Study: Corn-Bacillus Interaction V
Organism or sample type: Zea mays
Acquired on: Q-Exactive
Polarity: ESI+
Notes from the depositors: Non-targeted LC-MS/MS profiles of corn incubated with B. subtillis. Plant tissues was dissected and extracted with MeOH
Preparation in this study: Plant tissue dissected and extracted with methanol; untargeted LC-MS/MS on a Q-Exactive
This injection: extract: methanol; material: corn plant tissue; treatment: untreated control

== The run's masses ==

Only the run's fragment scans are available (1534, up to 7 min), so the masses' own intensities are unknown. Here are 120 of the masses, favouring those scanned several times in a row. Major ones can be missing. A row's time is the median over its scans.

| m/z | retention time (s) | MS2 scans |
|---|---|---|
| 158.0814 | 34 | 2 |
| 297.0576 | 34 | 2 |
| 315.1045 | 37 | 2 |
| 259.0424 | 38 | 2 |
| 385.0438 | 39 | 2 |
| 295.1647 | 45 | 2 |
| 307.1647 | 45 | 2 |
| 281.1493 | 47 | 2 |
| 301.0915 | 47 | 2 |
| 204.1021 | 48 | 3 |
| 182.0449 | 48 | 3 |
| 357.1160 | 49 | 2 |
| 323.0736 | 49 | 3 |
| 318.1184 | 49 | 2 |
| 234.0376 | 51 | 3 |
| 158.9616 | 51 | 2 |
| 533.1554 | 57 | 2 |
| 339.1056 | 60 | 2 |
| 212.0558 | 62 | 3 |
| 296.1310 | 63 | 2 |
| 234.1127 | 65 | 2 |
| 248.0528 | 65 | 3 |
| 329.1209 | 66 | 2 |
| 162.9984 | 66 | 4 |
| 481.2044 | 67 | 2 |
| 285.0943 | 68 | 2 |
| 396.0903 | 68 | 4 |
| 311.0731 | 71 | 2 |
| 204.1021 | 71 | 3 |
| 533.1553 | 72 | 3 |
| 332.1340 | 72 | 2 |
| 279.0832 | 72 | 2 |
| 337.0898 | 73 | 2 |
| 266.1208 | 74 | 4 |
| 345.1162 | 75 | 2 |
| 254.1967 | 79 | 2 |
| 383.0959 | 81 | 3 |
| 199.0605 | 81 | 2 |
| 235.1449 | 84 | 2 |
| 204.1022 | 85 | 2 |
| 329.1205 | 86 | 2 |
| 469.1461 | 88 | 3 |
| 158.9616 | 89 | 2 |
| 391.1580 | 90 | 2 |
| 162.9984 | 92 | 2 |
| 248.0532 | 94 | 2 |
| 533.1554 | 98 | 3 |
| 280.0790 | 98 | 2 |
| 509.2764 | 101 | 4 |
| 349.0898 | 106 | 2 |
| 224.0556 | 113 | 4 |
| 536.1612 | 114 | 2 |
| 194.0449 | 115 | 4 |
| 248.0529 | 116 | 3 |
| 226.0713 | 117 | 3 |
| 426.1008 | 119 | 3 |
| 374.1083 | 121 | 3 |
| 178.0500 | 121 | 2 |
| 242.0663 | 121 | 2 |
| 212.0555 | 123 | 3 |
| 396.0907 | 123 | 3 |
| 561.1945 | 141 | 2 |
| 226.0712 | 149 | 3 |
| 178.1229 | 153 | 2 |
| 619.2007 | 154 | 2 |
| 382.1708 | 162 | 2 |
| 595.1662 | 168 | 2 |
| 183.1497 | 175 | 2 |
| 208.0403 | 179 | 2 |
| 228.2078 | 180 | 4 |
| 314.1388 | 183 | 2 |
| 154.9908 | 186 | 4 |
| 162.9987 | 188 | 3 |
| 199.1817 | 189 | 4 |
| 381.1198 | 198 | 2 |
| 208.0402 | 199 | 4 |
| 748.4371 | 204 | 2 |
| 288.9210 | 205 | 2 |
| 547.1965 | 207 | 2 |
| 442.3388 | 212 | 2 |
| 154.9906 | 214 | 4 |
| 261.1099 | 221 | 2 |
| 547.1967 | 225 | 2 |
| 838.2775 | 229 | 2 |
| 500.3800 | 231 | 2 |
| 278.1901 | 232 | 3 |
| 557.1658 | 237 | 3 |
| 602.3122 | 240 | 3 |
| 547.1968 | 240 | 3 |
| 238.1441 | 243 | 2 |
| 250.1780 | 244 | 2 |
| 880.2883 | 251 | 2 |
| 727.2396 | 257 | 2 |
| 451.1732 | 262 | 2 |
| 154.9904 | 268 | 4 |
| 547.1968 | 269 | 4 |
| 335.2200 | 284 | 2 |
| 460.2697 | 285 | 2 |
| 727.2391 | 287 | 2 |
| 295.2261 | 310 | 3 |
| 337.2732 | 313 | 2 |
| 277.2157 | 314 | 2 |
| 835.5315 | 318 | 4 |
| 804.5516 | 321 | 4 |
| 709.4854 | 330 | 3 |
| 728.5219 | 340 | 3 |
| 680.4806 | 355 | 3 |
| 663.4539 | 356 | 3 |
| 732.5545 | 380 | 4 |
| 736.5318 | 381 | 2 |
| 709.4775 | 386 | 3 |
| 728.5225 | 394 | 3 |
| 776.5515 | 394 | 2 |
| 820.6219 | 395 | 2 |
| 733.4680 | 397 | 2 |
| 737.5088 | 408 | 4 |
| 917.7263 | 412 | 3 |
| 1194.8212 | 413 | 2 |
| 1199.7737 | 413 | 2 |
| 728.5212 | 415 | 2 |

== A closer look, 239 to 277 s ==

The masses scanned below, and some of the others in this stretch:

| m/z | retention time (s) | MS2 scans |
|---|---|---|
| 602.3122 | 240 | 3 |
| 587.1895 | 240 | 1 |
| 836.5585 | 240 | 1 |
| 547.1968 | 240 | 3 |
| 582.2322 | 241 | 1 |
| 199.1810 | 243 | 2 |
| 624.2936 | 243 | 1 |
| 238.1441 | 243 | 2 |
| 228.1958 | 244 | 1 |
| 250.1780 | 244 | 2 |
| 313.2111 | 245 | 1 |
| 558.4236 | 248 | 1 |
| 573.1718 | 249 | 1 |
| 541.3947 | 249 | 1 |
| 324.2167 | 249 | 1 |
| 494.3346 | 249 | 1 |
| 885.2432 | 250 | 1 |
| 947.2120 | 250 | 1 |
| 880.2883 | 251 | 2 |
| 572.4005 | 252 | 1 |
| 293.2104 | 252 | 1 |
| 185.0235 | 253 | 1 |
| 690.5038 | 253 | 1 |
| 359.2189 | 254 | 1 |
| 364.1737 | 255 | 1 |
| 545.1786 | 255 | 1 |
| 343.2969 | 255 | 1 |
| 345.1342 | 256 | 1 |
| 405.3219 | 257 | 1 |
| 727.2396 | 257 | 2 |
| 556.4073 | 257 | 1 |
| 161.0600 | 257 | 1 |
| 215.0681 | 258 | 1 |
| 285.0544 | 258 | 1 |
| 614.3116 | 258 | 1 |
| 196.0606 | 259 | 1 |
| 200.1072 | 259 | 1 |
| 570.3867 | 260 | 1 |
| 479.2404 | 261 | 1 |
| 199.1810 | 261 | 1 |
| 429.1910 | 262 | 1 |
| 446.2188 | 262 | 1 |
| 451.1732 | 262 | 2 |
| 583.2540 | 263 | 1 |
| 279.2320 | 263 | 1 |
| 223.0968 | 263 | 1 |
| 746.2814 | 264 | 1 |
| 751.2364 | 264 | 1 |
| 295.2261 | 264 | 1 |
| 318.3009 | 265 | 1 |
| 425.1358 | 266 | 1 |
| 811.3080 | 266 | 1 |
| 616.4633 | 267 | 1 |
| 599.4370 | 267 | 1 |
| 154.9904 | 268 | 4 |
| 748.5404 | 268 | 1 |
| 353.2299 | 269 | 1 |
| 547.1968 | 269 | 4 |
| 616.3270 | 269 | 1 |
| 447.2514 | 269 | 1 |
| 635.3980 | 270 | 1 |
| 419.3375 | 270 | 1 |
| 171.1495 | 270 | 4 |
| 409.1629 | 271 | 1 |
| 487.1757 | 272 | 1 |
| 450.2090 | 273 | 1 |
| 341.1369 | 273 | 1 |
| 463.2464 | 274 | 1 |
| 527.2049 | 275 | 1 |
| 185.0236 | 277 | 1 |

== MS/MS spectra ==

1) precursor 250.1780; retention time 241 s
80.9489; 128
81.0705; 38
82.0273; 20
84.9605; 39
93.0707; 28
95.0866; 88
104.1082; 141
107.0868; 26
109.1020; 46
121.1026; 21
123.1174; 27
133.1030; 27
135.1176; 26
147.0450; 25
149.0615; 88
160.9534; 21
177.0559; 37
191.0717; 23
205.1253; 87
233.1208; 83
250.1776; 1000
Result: The ion is C13H25NNaO2+. This ion alone may not settle the call.

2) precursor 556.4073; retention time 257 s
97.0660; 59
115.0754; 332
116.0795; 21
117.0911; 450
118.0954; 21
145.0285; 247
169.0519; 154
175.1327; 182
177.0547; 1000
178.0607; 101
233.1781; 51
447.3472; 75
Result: C27H58NO10+; most likely C27H54O10 as [M+NH4]+. No structure assigned. This scan alone may not settle the call. Confidence 0.88.

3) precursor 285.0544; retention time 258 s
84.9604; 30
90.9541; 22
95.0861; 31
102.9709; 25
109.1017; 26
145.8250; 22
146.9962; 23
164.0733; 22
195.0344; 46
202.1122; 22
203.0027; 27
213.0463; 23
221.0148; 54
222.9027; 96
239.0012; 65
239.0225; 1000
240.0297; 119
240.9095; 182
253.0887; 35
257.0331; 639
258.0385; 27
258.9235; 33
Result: Reads as metal adduct ion. Confidence 0.52.

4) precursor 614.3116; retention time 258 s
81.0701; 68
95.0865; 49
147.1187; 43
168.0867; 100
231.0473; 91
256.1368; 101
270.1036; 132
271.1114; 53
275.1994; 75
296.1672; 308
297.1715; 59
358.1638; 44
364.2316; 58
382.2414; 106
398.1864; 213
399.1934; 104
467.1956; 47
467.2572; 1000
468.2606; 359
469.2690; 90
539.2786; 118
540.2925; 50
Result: C29H48N3O9S+; most likely C29H47N3O9S as [M+H]+. No structure assigned. Confidence 0.75. Class: Carboxylic acids and derivatives. This ion alone may not settle the call.

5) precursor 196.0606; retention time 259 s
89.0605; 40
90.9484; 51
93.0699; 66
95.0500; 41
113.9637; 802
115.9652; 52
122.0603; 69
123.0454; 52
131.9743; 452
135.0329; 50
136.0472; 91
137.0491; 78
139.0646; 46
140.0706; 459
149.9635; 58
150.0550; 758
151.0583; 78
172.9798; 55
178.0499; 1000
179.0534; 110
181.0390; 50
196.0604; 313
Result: Tentative composition C9H10NO4+. The call may need more than this one scan. Confidence 0.67.
Candidates for C9H9NO4 [M+H]+, with the chance of each: 2-Hydroxy-7-methoxy-2H-1,4-benzoxazin-3(4H)-one, COc1ccc2c(c1)OC(O)C(=O)N2 0.26; not listed 0.74

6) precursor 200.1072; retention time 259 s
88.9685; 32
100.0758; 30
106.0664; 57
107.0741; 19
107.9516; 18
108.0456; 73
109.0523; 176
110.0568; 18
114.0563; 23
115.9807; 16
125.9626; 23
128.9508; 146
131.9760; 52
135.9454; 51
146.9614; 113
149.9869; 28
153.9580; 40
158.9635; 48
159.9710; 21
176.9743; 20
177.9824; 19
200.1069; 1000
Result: The ion is C13H14NO+. This scan alone may not settle the call.

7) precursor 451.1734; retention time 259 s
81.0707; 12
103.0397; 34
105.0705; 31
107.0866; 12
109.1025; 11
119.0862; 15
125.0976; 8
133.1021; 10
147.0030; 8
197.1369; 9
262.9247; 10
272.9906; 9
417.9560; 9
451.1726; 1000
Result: Tentative composition C24H28NaO7+. This scan alone may not settle the call. Confidence 0.85.

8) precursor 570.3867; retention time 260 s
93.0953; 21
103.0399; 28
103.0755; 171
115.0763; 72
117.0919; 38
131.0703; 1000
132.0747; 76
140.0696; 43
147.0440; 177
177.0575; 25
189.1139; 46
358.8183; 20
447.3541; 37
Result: Low-mass fragments fit 115.0763 C6H11O2+, 103.0755 C5H11O2+.

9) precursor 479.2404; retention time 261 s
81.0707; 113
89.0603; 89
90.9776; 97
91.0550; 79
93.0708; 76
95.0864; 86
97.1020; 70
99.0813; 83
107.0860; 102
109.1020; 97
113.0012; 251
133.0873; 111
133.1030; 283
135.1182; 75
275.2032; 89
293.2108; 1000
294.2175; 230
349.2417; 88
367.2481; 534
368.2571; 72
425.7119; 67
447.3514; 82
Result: Low-mass fragments fit 109.1020 C8H13+, 107.0860 C8H11+, 95.0864 C7H11+, 89.0603 C4H9O2+, 81.0707 C6H9+.

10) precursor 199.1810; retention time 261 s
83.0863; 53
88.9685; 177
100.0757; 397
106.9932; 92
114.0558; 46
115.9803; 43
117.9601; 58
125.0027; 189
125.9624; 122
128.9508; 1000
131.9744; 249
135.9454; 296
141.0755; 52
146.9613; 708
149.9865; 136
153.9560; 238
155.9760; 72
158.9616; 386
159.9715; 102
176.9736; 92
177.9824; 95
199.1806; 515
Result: Tentative composition C11H23N2O+. The call may need more than this one scan. Much of the strong signal is not assigned to this ion.

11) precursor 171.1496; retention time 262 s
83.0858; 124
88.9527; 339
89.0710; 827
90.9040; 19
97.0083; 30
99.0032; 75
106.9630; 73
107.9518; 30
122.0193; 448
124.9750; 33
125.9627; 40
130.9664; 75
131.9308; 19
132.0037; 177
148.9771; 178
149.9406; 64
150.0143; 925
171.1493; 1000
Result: Tentative composition C9H19N2O+. The call may need more than this one scan. Much of the strong signal is not assigned to this ion.

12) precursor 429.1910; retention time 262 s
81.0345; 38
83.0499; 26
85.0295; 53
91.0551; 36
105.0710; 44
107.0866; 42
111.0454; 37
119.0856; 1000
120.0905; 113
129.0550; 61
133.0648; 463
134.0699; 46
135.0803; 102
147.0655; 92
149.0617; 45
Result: Peaks explained: 133.0648 C9H9O+, 119.0856 C9H11+. Tentative composition C24H29O7+. Confidence 0.74.

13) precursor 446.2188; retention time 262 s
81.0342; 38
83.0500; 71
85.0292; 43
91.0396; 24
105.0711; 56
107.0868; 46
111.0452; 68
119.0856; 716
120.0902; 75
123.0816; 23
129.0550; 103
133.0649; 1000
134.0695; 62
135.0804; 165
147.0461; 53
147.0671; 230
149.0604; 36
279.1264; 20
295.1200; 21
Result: Tentative composition C24H32NO7+. This ion alone may not settle the call. Confidence 0.53.

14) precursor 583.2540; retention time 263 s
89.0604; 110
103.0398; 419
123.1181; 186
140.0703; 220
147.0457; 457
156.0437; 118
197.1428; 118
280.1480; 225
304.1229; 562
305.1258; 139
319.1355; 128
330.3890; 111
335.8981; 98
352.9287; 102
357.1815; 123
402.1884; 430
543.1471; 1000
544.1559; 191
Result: Tentative composition C30H40NaO10+. This scan alone may not settle the call.

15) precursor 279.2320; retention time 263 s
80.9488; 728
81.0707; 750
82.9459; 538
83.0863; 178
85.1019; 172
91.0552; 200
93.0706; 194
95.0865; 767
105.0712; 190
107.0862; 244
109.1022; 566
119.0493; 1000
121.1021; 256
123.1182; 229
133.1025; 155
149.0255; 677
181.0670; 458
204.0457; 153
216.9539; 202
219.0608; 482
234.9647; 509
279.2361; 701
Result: The ion is C18H31O2+. This scan alone may not settle the call.

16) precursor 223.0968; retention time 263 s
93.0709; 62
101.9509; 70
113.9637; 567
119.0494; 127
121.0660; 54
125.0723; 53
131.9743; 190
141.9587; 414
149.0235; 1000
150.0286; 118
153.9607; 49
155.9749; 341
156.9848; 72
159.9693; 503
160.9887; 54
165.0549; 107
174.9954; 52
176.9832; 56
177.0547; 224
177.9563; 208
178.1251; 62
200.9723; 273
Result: Best structure, with high confidence: Diethyl phthalate, CCOC(=O)c1ccccc1C(=O)OCC (C12H14O4, [M+H]+). Much of the strong signal is not assigned to this ion.

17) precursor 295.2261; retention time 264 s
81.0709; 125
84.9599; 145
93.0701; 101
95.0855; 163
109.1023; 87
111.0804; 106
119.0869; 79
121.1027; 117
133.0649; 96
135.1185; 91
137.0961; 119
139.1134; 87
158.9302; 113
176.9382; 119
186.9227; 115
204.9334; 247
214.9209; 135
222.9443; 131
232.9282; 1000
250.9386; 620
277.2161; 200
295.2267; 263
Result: Tentative composition C18H31O3+. Much of the strong signal is not assigned to this ion.

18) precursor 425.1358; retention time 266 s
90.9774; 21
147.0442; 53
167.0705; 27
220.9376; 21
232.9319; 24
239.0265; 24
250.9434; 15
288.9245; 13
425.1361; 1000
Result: Tentative composition C22H26KO6+. This ion alone may not settle the call.

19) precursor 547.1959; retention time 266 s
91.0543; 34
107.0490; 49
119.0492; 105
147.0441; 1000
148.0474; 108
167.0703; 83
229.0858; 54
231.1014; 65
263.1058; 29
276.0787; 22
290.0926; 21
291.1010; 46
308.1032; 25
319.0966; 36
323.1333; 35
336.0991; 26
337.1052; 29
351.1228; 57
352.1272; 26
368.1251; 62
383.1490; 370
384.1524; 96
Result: Peaks explained: 383.1490 C22H23O6+, 167.0703 C9H11O3+, 147.0441 C9H7O2+, 119.0492 C8H7O+. C31H31O9+; most likely C31H30O9 as [M+H]+. No structure assigned. Confidence 0.75.

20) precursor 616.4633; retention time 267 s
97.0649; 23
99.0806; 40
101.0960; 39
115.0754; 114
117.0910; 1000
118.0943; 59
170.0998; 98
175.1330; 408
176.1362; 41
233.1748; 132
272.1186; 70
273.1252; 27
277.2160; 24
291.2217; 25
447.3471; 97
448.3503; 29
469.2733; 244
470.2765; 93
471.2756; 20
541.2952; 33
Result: Likely PPG (10), CC(O)COC(C)COC(C)COC(C)COC(C)COC(C)COC(C)COC(C)COC(C)COC(C)CO (C30H62O11, [M+NH4]+). Confidence 0.76. Class: Organooxygen compounds.
Candidates for C30H62O11 [M+NH4]+, with the chance of each: PPG (10), CC(O)COC(C)COC(C)COC(C)COC(C)COC(C)COC(C)COC(C)COC(C)COC(C)CO 0.76; not listed 0.24

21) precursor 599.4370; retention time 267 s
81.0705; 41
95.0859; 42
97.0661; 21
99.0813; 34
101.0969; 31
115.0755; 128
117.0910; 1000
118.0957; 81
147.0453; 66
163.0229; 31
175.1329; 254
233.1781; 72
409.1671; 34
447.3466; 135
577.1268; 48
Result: Elutes with scan 20, and together they fit one molecule, C30H62O11, as [M+NH4]+ there and [M+H]+ here. [M+H]+ of C30H62O11: PPG (10), CC(O)COC(C)COC(C)COC(C)COC(C)COC(C)COC(C)COC(C)COC(C)COC(C)CO, or an isomer much like it. Confidence 0.95.
Candidates for C30H62O11 [M+H]+, with the chance of each: PPG (10), CC(O)COC(C)COC(C)COC(C)COC(C)COC(C)COC(C)COC(C)COC(C)COC(C)CO 0.50; CC(O)COC(C)COC(C)COC(C)COC(C)COCC(C)OCC(C)OCC(C)OCC(C)OCC(C)O 0.09; not listed 0.41

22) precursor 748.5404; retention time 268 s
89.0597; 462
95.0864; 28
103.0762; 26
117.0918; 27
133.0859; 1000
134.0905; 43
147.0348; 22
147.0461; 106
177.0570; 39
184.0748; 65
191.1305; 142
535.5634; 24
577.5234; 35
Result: Tentative composition C36H78NO14+. Confidence 0.53.

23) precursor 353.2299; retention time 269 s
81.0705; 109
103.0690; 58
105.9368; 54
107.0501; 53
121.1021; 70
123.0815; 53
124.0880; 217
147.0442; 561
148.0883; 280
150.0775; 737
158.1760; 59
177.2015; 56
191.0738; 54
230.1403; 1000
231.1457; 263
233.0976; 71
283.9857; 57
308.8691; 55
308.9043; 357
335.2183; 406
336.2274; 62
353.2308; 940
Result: Fragments: 335.2183 C18H32NaO4+, 81.0705 C6H9+. Tentative composition C18H34NaO5+.

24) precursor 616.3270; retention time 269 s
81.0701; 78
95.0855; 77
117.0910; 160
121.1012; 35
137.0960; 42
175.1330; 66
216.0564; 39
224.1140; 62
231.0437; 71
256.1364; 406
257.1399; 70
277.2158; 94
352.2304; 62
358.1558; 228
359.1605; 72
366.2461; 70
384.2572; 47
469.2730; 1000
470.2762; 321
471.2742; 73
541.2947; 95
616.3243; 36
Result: Low-mass fragments fit 95.0855 C7H11+, 81.0701 C6H9+.

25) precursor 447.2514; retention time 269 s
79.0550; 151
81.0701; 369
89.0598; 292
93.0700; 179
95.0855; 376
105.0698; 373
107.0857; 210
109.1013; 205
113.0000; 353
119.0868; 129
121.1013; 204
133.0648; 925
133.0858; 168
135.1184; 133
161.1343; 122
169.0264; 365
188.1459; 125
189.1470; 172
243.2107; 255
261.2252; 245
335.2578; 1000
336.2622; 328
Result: Tentative composition C22H40O7P+. Confidence 0.54.
Candidates for C22H39O7P [M+H]+, with the chance of each: CCC=CCC=CCC=CCCCCCCCC(=O)OCC(O)COP(=O)(O)OC (in silico) 0.17; not listed 0.83

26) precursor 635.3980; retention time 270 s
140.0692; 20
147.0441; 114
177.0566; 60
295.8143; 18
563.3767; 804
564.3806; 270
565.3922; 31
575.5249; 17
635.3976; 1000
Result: C30H60NaO12+; most likely C30H60O12 as [M+Na]+. No structure assigned. This ion alone may not settle the call. Confidence 0.78.

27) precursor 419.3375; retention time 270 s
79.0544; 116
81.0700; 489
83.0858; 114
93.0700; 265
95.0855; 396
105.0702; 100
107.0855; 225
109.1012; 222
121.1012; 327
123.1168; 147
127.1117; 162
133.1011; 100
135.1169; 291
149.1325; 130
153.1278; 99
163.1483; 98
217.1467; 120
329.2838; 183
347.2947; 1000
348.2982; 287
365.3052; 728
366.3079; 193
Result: Candidate ion formulas, none certain: C23H47O6+, score 0.45. Losses from the precursor: 3 H2O to 365.3052. Low-mass fragments fit 135.1169 C10H15+, 121.1012 C9H13+, 95.0855 C7H11+, 93.0700 C7H9+, 81.0700 C6H9+.

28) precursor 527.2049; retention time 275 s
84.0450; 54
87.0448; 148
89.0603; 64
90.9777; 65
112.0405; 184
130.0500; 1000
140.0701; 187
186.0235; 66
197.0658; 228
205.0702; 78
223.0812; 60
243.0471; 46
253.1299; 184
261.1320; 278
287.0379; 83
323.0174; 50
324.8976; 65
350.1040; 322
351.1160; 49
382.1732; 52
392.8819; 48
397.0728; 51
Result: Low-mass fragments fit 130.0500 C5H8NO3+, 89.0603 C4H9O2+, 87.0448 C4H7O2+, 84.0450 C4H6NO+.

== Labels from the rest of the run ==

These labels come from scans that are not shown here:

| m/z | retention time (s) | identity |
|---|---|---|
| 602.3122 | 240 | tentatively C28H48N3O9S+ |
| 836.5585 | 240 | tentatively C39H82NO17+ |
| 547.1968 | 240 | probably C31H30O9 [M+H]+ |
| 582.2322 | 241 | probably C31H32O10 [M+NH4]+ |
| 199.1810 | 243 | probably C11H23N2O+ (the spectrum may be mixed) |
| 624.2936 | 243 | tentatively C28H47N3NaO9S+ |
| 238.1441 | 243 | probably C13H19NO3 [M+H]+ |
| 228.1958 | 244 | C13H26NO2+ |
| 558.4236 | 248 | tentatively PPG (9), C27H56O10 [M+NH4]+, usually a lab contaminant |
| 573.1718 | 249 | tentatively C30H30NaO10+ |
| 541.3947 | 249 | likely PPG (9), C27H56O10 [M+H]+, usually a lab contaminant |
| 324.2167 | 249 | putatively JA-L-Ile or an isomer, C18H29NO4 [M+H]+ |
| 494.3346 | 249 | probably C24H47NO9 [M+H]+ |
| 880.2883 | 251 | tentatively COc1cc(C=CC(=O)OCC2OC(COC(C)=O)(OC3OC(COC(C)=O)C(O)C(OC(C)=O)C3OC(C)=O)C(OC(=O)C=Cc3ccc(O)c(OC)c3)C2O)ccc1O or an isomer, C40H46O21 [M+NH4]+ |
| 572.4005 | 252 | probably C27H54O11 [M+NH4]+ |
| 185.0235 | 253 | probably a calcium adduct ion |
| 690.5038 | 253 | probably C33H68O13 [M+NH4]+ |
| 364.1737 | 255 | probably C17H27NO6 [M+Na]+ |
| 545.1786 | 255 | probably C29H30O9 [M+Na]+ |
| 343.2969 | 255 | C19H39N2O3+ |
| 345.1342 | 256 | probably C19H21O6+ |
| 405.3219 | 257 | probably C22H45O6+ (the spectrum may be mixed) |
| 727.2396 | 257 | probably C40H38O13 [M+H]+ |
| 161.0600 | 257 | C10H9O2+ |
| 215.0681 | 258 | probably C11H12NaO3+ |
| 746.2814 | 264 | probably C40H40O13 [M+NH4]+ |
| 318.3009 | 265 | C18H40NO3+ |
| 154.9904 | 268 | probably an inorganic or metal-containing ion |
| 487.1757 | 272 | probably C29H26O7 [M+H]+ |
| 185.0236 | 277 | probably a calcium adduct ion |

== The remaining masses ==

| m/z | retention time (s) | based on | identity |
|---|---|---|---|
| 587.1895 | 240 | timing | probably [M+Na]+ of the molecule that gives 582.2322 (C31H32O10) |
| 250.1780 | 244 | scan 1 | probably C13H25NNaO2+ |
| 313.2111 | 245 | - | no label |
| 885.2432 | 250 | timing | probably [M+Na]+ of the molecule that gives 880.2883 (C40H46O21) |
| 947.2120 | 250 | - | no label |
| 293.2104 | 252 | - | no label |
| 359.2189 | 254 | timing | probably [M+NH4]+ of the molecule that gives 364.1737 (C17H27NO6) |
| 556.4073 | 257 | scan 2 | probably C27H54O10 [M+NH4]+ |
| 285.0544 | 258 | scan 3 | probably a metal adduct ion |
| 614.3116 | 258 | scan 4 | probably C29H47N3O9S [M+H]+ |
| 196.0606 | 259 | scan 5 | tentatively C9H10NO4+ |
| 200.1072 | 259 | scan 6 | probably C13H14NO+ |
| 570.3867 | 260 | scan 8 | no label |
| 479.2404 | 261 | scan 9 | no label |
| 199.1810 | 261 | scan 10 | tentatively C11H23N2O+ (the spectrum may be mixed) |
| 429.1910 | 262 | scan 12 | tentatively C24H29O7+ |
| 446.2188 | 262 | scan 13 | tentatively C24H32NO7+ |
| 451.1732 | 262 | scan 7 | tentatively C24H28NaO7+ |
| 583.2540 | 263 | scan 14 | tentatively C30H40NaO10+ |
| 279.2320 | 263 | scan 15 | probably C18H31O2+ |
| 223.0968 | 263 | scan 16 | likely Diethyl phthalate, C12H14O4 [M+H]+ (the spectrum may be mixed), usually a lab contaminant |
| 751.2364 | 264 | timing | probably [M+Na]+ of the molecule that gives 746.2814 (C40H40O13) |
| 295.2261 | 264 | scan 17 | tentatively C18H31O3+ (the spectrum may be mixed) |
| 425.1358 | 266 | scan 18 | tentatively C22H26KO6+ |
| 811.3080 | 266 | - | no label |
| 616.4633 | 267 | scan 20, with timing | probably [M+NH4]+ of the molecule that gives 599.4370 (PPG (10) or an isomer), usually a lab contaminant |
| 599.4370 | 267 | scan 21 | PPG (10) or an isomer, C30H62O11 [M+H]+, usually a lab contaminant |
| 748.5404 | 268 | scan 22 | tentatively C36H78NO14+ |
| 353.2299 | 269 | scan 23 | tentatively C18H34NaO5+ |
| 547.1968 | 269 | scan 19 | probably C31H30O9 [M+H]+ |
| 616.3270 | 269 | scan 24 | no label |
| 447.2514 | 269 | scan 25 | tentatively C22H40O7P+ |
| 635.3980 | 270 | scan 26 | probably C30H60O12 [M+Na]+ |
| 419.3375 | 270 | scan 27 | no label |
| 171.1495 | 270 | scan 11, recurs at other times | tentatively C9H19N2O+ (the spectrum may be mixed) (perhaps background, or a peak's tail) |
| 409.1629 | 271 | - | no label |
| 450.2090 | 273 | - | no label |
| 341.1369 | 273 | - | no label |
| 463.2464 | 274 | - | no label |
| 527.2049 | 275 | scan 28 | no label |

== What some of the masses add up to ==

- At 241 s, 2 masses probably come from one molecule, C31H32O10: 582.2322 [M+NH4]+ and 587.1895 [M+Na]+.
- At 251 s, 2 masses probably come from one molecule, tentatively COc1cc(C=CC(=O)OCC2OC(COC(C)=O)(OC3OC(COC(C)=O)C(O)C(OC(C)=O)C3OC(C)=O)C(OC(=O)C=Cc3ccc(O)c(OC)c3)C2O)ccc1O or an isomer (C40H46O21): 880.2883 [M+NH4]+ and 885.2432 [M+Na]+.
- At 255 s, 2 masses probably come from one molecule, C17H27NO6: 364.1737 [M+Na]+ and 359.2189 [M+NH4]+.
- At 264 s, 2 masses probably come from one molecule, C40H40O13: 746.2814 [M+NH4]+ and 751.2364 [M+Na]+.
- At 267 s, 2 masses probably come from one molecule, PPG (10) or an isomer (C30H62O11), usually a lab contaminant: 599.4370 [M+H]+ and 616.4633 [M+NH4]+.